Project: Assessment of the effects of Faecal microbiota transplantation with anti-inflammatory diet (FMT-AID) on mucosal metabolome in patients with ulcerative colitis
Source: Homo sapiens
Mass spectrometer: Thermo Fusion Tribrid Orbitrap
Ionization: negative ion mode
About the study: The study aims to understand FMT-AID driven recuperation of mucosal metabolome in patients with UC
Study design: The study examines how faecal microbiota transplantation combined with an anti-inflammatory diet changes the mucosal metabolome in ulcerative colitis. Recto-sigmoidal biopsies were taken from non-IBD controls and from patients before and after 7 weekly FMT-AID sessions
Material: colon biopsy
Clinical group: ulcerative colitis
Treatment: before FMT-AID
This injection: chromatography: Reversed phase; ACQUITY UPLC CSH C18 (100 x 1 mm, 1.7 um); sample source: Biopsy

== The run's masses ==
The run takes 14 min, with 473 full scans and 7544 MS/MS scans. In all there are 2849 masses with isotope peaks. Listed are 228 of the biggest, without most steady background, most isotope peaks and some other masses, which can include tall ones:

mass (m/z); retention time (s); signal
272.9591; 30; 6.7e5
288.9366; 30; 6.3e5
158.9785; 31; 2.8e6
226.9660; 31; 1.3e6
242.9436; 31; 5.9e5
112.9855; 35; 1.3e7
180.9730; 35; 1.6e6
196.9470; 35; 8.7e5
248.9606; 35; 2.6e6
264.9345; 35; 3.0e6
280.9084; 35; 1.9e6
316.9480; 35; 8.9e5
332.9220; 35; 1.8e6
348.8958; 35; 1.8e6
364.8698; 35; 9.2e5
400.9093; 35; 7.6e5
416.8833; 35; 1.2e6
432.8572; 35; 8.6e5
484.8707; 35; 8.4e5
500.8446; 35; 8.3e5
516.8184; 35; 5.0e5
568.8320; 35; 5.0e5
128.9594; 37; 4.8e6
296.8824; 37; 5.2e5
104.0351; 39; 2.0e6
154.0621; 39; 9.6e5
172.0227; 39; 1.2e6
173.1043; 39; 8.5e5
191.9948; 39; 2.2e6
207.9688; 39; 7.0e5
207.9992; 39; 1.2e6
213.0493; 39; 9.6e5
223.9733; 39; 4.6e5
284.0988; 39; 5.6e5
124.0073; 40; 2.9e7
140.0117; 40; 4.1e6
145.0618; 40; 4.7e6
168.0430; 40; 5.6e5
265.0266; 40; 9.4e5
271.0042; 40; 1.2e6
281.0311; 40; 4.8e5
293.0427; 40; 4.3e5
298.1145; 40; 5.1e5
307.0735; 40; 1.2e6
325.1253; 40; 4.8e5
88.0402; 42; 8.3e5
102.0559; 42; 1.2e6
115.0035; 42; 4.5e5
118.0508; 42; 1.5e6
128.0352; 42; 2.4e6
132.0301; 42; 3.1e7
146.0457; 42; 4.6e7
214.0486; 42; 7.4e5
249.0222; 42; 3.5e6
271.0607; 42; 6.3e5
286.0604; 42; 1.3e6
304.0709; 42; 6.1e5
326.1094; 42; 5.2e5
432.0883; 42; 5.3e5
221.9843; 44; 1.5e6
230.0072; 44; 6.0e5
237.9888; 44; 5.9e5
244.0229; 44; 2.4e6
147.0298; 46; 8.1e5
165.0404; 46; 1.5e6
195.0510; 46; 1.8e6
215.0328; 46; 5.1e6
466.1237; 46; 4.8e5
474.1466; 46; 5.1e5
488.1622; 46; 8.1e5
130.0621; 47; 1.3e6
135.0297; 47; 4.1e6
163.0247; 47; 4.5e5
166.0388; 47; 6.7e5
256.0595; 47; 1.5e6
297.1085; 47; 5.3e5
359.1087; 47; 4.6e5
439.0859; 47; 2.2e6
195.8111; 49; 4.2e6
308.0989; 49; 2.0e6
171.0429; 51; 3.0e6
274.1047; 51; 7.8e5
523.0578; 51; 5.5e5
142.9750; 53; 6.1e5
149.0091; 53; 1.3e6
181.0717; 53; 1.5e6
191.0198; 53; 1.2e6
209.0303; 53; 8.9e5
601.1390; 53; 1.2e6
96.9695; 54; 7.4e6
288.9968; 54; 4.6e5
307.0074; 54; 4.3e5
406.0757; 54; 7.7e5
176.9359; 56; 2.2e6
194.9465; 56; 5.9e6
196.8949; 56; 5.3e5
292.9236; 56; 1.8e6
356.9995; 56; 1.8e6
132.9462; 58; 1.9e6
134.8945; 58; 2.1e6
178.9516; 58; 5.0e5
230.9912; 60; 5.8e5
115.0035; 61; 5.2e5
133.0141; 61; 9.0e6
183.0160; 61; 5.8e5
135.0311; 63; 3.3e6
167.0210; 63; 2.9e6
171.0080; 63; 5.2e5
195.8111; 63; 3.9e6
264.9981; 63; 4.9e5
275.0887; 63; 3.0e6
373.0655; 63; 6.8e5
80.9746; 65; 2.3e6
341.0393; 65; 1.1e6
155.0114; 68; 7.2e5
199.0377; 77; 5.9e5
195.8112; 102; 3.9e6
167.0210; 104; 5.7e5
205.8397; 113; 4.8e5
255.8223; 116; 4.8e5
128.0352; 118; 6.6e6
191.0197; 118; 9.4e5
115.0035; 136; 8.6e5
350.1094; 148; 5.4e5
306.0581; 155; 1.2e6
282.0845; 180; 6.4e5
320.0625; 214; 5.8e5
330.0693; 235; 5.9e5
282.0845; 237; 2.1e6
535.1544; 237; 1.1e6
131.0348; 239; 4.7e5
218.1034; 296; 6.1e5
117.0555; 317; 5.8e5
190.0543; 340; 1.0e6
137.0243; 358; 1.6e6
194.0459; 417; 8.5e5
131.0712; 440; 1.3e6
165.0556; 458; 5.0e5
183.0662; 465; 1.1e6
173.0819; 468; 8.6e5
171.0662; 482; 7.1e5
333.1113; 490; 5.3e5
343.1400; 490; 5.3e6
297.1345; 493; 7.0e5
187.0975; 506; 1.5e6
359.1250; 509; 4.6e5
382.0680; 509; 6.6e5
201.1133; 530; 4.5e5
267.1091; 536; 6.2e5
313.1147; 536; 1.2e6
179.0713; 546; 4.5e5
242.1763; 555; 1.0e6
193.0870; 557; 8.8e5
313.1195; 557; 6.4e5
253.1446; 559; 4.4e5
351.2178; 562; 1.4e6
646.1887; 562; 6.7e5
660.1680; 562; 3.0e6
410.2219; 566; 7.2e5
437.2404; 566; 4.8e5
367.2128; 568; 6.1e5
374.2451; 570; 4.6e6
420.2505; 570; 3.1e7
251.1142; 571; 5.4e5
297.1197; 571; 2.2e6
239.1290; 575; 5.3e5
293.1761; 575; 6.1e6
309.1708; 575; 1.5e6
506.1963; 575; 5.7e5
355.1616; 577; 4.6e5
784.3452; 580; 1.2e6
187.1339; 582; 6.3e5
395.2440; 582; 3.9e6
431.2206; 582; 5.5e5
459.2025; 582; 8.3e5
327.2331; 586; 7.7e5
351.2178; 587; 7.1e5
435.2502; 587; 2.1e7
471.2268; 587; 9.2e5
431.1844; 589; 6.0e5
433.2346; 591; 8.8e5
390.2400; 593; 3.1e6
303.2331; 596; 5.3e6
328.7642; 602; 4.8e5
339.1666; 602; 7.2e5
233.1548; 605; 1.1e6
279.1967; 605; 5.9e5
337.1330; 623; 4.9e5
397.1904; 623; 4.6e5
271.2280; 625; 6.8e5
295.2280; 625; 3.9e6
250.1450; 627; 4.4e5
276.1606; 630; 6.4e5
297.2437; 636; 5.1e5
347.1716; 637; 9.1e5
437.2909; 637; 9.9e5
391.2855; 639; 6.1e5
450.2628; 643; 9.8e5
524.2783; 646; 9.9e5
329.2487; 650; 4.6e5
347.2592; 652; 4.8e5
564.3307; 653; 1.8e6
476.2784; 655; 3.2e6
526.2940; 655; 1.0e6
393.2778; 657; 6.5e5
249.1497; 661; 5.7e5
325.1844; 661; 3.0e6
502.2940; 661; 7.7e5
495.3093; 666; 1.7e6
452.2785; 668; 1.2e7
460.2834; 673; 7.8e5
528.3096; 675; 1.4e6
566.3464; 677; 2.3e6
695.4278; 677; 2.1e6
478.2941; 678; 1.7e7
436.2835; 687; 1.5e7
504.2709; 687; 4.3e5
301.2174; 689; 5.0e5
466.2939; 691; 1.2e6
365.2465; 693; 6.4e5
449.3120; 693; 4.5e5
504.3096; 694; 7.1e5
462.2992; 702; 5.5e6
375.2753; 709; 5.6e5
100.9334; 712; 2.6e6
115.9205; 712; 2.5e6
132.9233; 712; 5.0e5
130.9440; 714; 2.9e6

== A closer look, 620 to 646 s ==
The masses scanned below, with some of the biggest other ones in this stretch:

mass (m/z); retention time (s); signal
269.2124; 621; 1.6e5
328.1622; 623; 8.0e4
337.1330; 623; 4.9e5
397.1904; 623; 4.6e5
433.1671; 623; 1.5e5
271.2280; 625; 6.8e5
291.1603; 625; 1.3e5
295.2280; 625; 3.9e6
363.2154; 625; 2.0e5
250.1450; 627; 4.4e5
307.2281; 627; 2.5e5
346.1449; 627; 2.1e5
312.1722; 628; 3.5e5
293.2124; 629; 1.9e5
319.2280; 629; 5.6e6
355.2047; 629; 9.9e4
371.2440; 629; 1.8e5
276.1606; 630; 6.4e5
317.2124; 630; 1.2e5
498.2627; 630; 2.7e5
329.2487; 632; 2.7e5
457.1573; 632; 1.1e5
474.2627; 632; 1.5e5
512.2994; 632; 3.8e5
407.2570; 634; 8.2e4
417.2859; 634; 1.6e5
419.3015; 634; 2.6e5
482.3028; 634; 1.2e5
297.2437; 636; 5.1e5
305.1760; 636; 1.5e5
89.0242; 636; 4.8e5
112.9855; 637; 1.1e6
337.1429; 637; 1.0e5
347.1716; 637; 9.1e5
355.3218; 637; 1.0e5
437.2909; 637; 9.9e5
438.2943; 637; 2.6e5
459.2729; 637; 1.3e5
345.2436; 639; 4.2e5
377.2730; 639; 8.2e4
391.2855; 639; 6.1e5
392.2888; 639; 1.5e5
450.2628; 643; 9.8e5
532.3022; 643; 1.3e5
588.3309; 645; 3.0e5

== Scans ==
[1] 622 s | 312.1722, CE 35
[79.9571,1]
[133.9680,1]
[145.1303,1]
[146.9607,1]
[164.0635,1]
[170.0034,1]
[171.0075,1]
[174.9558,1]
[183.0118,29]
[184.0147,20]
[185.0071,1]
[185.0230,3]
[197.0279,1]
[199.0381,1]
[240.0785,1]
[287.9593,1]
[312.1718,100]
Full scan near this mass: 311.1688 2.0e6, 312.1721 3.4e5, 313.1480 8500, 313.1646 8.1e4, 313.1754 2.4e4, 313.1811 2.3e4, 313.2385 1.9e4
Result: C17H27O3S-; most likely C17H28O3S as [M-H]-. No structure assigned. Confidence 0.93. Likely class: Benzene and substituted derivatives. The selected precursor is its M+1 isotope peak.

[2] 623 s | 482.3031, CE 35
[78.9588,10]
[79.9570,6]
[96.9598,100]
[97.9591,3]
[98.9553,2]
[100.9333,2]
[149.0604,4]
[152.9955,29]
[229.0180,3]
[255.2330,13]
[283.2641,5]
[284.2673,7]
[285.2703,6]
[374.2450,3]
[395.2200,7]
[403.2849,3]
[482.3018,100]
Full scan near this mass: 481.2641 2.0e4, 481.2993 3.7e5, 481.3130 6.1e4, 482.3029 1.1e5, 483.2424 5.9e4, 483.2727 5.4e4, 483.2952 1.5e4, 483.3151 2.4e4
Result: C27H45O5S-; most likely C27H46O5S as [M-H]-. No structure assigned. Confidence 0.93. Likely class: Steroids and steroid derivatives. The selected precursor is its M+1 isotope peak.

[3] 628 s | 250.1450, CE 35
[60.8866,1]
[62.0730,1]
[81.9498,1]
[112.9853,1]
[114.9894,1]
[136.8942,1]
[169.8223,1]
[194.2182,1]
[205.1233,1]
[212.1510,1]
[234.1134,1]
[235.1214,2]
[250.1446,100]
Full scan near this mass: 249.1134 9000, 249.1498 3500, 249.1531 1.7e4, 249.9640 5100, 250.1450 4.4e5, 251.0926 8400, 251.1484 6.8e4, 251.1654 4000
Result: C14H20NO3-; most likely C14H21NO3 as [M-H]-. No structure assigned.

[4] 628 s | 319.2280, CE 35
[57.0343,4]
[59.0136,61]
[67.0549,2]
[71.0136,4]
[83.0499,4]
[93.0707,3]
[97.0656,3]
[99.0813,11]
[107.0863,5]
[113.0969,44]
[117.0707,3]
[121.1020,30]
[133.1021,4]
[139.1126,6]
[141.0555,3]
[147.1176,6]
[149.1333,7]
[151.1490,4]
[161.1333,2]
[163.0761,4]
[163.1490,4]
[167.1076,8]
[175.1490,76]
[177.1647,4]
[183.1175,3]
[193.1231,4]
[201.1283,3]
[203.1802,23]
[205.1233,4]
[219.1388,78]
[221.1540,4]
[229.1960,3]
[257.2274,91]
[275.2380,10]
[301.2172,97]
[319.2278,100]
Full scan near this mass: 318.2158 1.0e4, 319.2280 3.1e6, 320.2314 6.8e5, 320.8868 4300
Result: [M-H]- of FA 20:4;O, C20H32O3; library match, given at the level the spectrum supports. The places of the oxygens and of any double bond are not determined. Compound class: fatty acid.
Peak formulas, by exact mass: 319.2278 = C20H31O3- (precursor); 301.2172 = C20H29O2- loss of H2O; 275.2380 = C19H31O- loss of CO2; 257.2274 = C19H29- loss of CH2O3; 229.1960 = C17H25- loss of C3H6O3; 221.1540 = C14H21O2- loss of C6H10O; 219.1388 = C14H19O2- loss of C6H12O; 205.1233 = C13H17O2- loss of C7H14O; 203.1802 = C15H23- loss of C5H8O3; 201.1283 = C14H17O- loss of C6H14O2; 193.1231 = C12H17O2- loss of C8H14O; 177.1647 = C13H21- loss of C7H10O3; 175.1490 = C13H19- loss of C7H12O3; 167.1076 = C10H15O2- loss of C10H16O; 163.1490 = C12H19- loss of C8H12O3; 163.0761 = C10H11O2- loss of C10H20O; 161.1333 = C12H17- loss of C8H14O3; 151.1490 = C11H19- loss of C9H12O3; 149.1333 = C11H17- loss of C9H14O3; 147.1176 = C11H15- loss of C9H16O3; 139.1126 = C9H15O- loss of C11H16O2; 133.1021 = C10H13- loss of C10H18O3; 121.1020 = C9H13- loss of C11H18O3; 117.0707 = C9H9-; 113.0969 = C7H13O-; 107.0863 = C8H11-; 99.0813 = C6H11O-; 97.0656 = C6H9O-; 93.0707 = C7H9-; 83.0499 = C5H7O-; 71.0136 = C3H3O2-; 67.0549 = C5H7-; 59.0136 = C2H3O2-; 57.0343 = C3H5O-

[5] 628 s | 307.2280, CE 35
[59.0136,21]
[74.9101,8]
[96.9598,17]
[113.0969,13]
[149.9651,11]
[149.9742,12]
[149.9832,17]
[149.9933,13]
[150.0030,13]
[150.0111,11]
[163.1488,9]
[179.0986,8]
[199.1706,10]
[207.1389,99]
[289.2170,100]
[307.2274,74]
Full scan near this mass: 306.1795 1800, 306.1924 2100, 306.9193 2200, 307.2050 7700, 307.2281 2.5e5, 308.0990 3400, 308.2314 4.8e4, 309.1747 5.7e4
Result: C19H31O3-; most likely C19H32O3 as [M-H]-. No structure assigned. Confidence 0.94.
Peak formulas, by exact mass: 307.2274 = C19H31O3- (precursor); 289.2170 = C19H29O2- loss of H2O; 207.1389 = C13H19O2- loss of C6H12O; 199.1706 = C12H23O2- loss of C7H8O; 163.1488 = C12H19- loss of C7H12O3; 113.0969 = C7H13O- loss of C12H18O2; 59.0136 = C2H3O2-

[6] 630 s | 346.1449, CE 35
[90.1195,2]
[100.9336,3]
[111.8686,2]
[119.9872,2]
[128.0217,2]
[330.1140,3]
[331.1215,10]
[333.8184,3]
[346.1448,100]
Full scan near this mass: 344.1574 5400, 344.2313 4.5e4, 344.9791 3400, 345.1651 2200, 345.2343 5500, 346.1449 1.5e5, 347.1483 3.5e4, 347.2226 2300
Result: Tentative composition C22H20NO3-. A better scan would help confirm this.

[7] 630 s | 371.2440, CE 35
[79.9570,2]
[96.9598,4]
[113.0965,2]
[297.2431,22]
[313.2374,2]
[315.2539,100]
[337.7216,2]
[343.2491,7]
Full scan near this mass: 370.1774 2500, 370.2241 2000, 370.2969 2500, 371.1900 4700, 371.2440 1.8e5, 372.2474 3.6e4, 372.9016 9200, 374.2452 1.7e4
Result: C20H35O6-; most likely C20H36O6 as [M-H]-. No structure assigned. Confidence 0.96.
Peak formulas, by exact mass: 343.2491 = C19H35O5- loss of CO; 315.2539 = C18H35O4- loss of C2O2; 297.2431 = C18H33O3- loss of C2H2O3

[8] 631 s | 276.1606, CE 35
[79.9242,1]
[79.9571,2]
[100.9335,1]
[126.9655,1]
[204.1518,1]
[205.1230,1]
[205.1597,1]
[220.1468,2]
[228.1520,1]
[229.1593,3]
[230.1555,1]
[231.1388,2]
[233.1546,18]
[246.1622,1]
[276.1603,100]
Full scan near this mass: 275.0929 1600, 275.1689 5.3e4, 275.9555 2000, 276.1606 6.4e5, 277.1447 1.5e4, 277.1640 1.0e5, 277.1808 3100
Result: Likely 2,6-ditert-butyl-4-[(E)-2-nitroethenyl]phenol, CC(C)(C)c1cc(C=C[N+](=O)[O-])cc(C(C)(C)C)c1O (C16H23NO3, [M-H]-). Confidence 0.74. Likely class: Benzene and substituted derivatives.
Chance of each structure for C16H23NO3 [M-H]-: 0.74 2,6-ditert-butyl-4-[(E)-2-nitroethenyl]phenol, CC(C)(C)c1cc(C=C[N+](=O)[O-])cc(C(C)(C)C)c1O; 0.26 other
Peak formulas, by exact mass: 276.1603 = C16H22NO3- (precursor); 233.1546 = C15H21O2- loss of HNCO; 231.1388 = C15H19O2- loss of CH3NO; 230.1555 = C15H20NO- loss of CH2O2; 220.1468 = C14H20O2-•; 205.1597 = C14H21O- (*c1cc(C(C)(C)C)c(O)c(C(C)(C)C)c1); 205.1230 = C13H17O2- loss of C3H5NO

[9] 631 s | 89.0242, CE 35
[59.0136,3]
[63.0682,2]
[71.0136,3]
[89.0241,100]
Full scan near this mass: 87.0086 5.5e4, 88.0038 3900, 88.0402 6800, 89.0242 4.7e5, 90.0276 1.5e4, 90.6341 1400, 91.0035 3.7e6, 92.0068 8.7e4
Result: Tentative composition C3H5O3-. Confidence 0.64.
Chance of each structure for C3H6O3 [M-H]-: 0.12 2-(hydroxymethyl)oxiran-2-ol, OCC1(O)CO1; 0.05 Glyceraldehyde, O=CC(O)CO; 0.04 3-(hydroxymethyl)oxiran-2-ol, OCC1OC1O; 0.79 other
Peak formulas, by exact mass: 89.0241 = C3H5O3- (precursor); 71.0136 = C3H3O2- loss of H2O; 59.0136 = C2H3O2- loss of CH2O

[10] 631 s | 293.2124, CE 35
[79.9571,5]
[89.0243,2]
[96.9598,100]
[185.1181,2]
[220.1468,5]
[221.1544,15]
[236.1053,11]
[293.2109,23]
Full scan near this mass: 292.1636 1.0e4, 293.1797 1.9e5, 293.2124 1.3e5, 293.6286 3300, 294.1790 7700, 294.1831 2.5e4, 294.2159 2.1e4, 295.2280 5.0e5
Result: Composition C18H29O3-; not identified further. A better scan would help confirm this. Some main peaks are unassigned, so the spectrum may be mixed. The spectrum may be mixed.

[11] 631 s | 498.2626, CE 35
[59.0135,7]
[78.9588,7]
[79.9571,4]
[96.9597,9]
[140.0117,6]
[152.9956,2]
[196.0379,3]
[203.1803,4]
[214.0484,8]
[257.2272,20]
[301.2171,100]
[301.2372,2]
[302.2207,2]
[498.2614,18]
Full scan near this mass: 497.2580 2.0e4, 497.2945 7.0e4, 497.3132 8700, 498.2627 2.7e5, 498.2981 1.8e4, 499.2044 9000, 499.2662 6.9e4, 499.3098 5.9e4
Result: Lipid: LPE 20:5 (C25H42NO7P, [M-H]-).
Peak formulas, by exact mass: 498.2614 = C25H41NO7P- (precursor); 301.2171 = C20H29O2- loss of C5H12NO5P; 257.2272 = C19H29-; 214.0484 = C5H13NO6P-; 203.1803 = C15H23-; 140.0117 = C2H7NO4P-; 78.9588 = O3P-; 59.0135 = C2H3O2-

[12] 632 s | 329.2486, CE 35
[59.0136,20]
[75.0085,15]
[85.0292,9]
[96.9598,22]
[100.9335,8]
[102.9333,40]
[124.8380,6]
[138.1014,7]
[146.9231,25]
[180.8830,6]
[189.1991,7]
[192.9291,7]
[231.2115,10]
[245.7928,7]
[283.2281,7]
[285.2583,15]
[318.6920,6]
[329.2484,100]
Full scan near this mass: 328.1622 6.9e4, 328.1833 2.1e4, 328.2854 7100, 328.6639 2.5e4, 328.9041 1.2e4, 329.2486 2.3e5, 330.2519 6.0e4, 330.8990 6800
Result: Tentative composition C22H33O2-.

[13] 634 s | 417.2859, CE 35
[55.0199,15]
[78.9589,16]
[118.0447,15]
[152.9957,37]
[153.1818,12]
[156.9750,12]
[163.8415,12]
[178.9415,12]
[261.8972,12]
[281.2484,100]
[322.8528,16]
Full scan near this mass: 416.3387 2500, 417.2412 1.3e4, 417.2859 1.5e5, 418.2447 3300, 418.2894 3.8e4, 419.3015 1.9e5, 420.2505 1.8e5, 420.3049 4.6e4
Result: Tentative composition C22H41O7-. A better scan would help confirm this. Some main peaks are unassigned, so the spectrum may be mixed.

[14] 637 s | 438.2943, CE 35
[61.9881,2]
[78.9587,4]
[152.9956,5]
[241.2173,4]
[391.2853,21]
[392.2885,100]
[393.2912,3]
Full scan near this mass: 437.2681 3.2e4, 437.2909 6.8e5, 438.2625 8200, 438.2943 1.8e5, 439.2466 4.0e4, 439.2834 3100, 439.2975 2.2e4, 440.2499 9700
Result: Composition C25H41O6-; not identified further. The selected precursor is its M+1 isotope peak.

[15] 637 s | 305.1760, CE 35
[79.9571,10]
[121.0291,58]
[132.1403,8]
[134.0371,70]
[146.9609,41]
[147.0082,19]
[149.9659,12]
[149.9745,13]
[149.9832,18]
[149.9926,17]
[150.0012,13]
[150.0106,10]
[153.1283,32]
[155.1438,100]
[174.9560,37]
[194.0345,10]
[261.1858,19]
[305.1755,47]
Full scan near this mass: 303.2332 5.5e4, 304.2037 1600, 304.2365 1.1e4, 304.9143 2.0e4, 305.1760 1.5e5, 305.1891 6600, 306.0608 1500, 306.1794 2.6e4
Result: Likely Decyl hydrogen phthalate, CCCCCCCCCCOC(=O)c1ccccc1C(=O)O or a close isomer (C18H26O4, [M-H]-). Confidence 0.78. Likely class: Benzene and substituted derivatives.
Chance of each structure for C18H26O4 [M-H]-: 0.07 Monoisodecyl phthalate, CC(C)CCCCCCCOC(=O)c1ccccc1C(=O)O; 0.07 Decyl hydrogen phthalate, CCCCCCCCCCOC(=O)c1ccccc1C(=O)O; 0.86 other
Peak formulas, by exact mass: 305.1755 = C18H25O4- (precursor); 261.1858 = C17H25O2- loss of CO2; 155.1438 = C10H19O- loss of C8H6O3; 153.1283 = C10H17O- loss of C8H8O3; 134.0371 = C8H6O2-•; 121.0291 = C7H5O2- loss of C11H20O2

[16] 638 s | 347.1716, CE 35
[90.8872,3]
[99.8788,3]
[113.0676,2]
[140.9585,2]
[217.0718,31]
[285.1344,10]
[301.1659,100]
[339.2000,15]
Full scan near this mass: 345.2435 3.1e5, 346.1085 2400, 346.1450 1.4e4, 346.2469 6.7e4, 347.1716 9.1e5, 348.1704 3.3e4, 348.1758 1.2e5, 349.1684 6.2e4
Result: Tentative composition C16H27O8-. A better scan would help confirm this. Confidence 0.72.
Peak formulas, by exact mass: 301.1659 = C15H25O6- loss of CH2O2; 285.1344 = C14H21O6- loss of C2H6O2; 217.0718 = C9H13O6- loss of C7H14O2

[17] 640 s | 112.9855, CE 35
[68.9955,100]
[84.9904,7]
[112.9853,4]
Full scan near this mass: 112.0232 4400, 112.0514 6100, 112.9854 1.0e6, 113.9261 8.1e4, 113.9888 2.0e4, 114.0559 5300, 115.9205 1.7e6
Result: Likely Trifluoroacetic acid, O=C(O)C(F)(F)F (C2HF3O2, [M-H]-). Confidence 0.81. Likely class: Carboxylic acids and derivatives.
Chance of each structure for C2HF3O2 [M-H]-: 0.81 Trifluoroacetic acid, O=C(O)C(F)(F)F; 0.19 other
Peak formulas, by exact mass: 112.9853 = C2F3O2- (precursor); 84.9904 = CF3O- loss of CO; 68.9955 = CF3- loss of CO2

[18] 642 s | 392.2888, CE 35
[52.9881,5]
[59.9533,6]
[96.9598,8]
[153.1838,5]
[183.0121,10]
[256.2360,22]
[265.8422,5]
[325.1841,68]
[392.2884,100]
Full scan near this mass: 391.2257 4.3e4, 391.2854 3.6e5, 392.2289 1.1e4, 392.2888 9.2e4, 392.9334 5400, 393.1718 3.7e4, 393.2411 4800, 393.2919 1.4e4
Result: Composition C24H39O4-; not identified further. The selected precursor is its M+1 isotope peak.

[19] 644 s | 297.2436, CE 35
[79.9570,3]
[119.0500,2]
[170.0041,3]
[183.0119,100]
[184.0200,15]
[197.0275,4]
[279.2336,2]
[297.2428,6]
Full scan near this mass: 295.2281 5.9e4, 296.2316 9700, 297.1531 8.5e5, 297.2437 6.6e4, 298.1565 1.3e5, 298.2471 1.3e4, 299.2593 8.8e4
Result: C18H33O3-; most likely C18H34O3 as [M-H]-. No structure assigned. The spectrum may be mixed.

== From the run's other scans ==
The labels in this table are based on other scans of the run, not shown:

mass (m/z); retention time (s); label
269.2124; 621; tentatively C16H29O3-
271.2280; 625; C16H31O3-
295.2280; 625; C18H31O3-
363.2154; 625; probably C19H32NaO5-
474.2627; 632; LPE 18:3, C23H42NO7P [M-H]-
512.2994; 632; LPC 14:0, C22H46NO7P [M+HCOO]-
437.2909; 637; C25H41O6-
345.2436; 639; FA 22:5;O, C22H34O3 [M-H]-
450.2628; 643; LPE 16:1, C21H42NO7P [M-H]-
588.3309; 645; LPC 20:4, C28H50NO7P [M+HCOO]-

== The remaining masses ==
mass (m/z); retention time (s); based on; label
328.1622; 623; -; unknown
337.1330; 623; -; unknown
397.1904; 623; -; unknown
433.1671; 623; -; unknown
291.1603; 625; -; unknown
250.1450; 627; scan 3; probably C14H21NO3 [M-H]-
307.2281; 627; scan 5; probably C19H32O3 [M-H]-
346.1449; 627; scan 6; tentatively C22H20NO3-
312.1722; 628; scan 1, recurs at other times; perhaps an isotope peak of C17H27O3S- (perhaps background, or a peak's tail)
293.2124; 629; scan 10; probably C18H29O3- (the spectrum may be mixed)
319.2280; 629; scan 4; putatively FA 20:4;O, C20H32O3 [M-H]-
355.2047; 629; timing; probably [M+Cl]- of the molecule that gives 319.2280 (putatively FA 20:4;O)
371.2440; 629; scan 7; probably C20H36O6 [M-H]-
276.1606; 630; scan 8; likely 2,6-ditert-butyl-4-[(E)-2-nitroethenyl]phenol, C16H23NO3 [M-H]-, usually a lab contaminant
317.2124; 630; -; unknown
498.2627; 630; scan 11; LPE 20:5, C25H42NO7P [M-H]-
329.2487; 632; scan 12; tentatively C22H33O2-
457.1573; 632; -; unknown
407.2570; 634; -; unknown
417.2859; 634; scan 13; tentatively C22H41O7- (the spectrum may be mixed)
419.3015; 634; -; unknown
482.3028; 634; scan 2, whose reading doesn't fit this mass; unknown
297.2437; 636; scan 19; probably C18H34O3 [M-H]- (the spectrum may be mixed)
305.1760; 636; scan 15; likely Decyl hydrogen phthalate or an isomer, C18H26O4 [M-H]-, usually a lab contaminant
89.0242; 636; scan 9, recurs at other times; tentatively C3H5O3- (perhaps background, or a peak's tail)
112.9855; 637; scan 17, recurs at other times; likely Trifluoroacetic acid, C2HF3O2 [M-H]-, usually a lab contaminant (perhaps background, or a peak's tail)
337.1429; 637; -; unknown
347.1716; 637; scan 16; tentatively C16H27O8-
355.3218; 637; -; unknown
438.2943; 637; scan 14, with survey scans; probably an isotope peak of 437.2909
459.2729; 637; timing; probably [M-H+HCOONa]- of the molecule that gives 437.2909 (C24H40O4)
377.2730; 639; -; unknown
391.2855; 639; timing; probably [M-H]- of the molecule that gives 437.2909 (C24H40O4)
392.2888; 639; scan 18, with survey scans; probably an isotope peak of 391.2855
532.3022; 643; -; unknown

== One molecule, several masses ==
- At 629 s, 2 masses probably come from one molecule, putatively FA 20:4;O (C20H32O3): 319.2280 [M-H]- and 355.2047 [M+Cl]-.
- At 637 s, 3 masses probably come from one molecule, C24H40O4: 437.2909 [M+HCOO]-, 391.2855 [M-H]- and 459.2729 [M-H+HCOONa]-.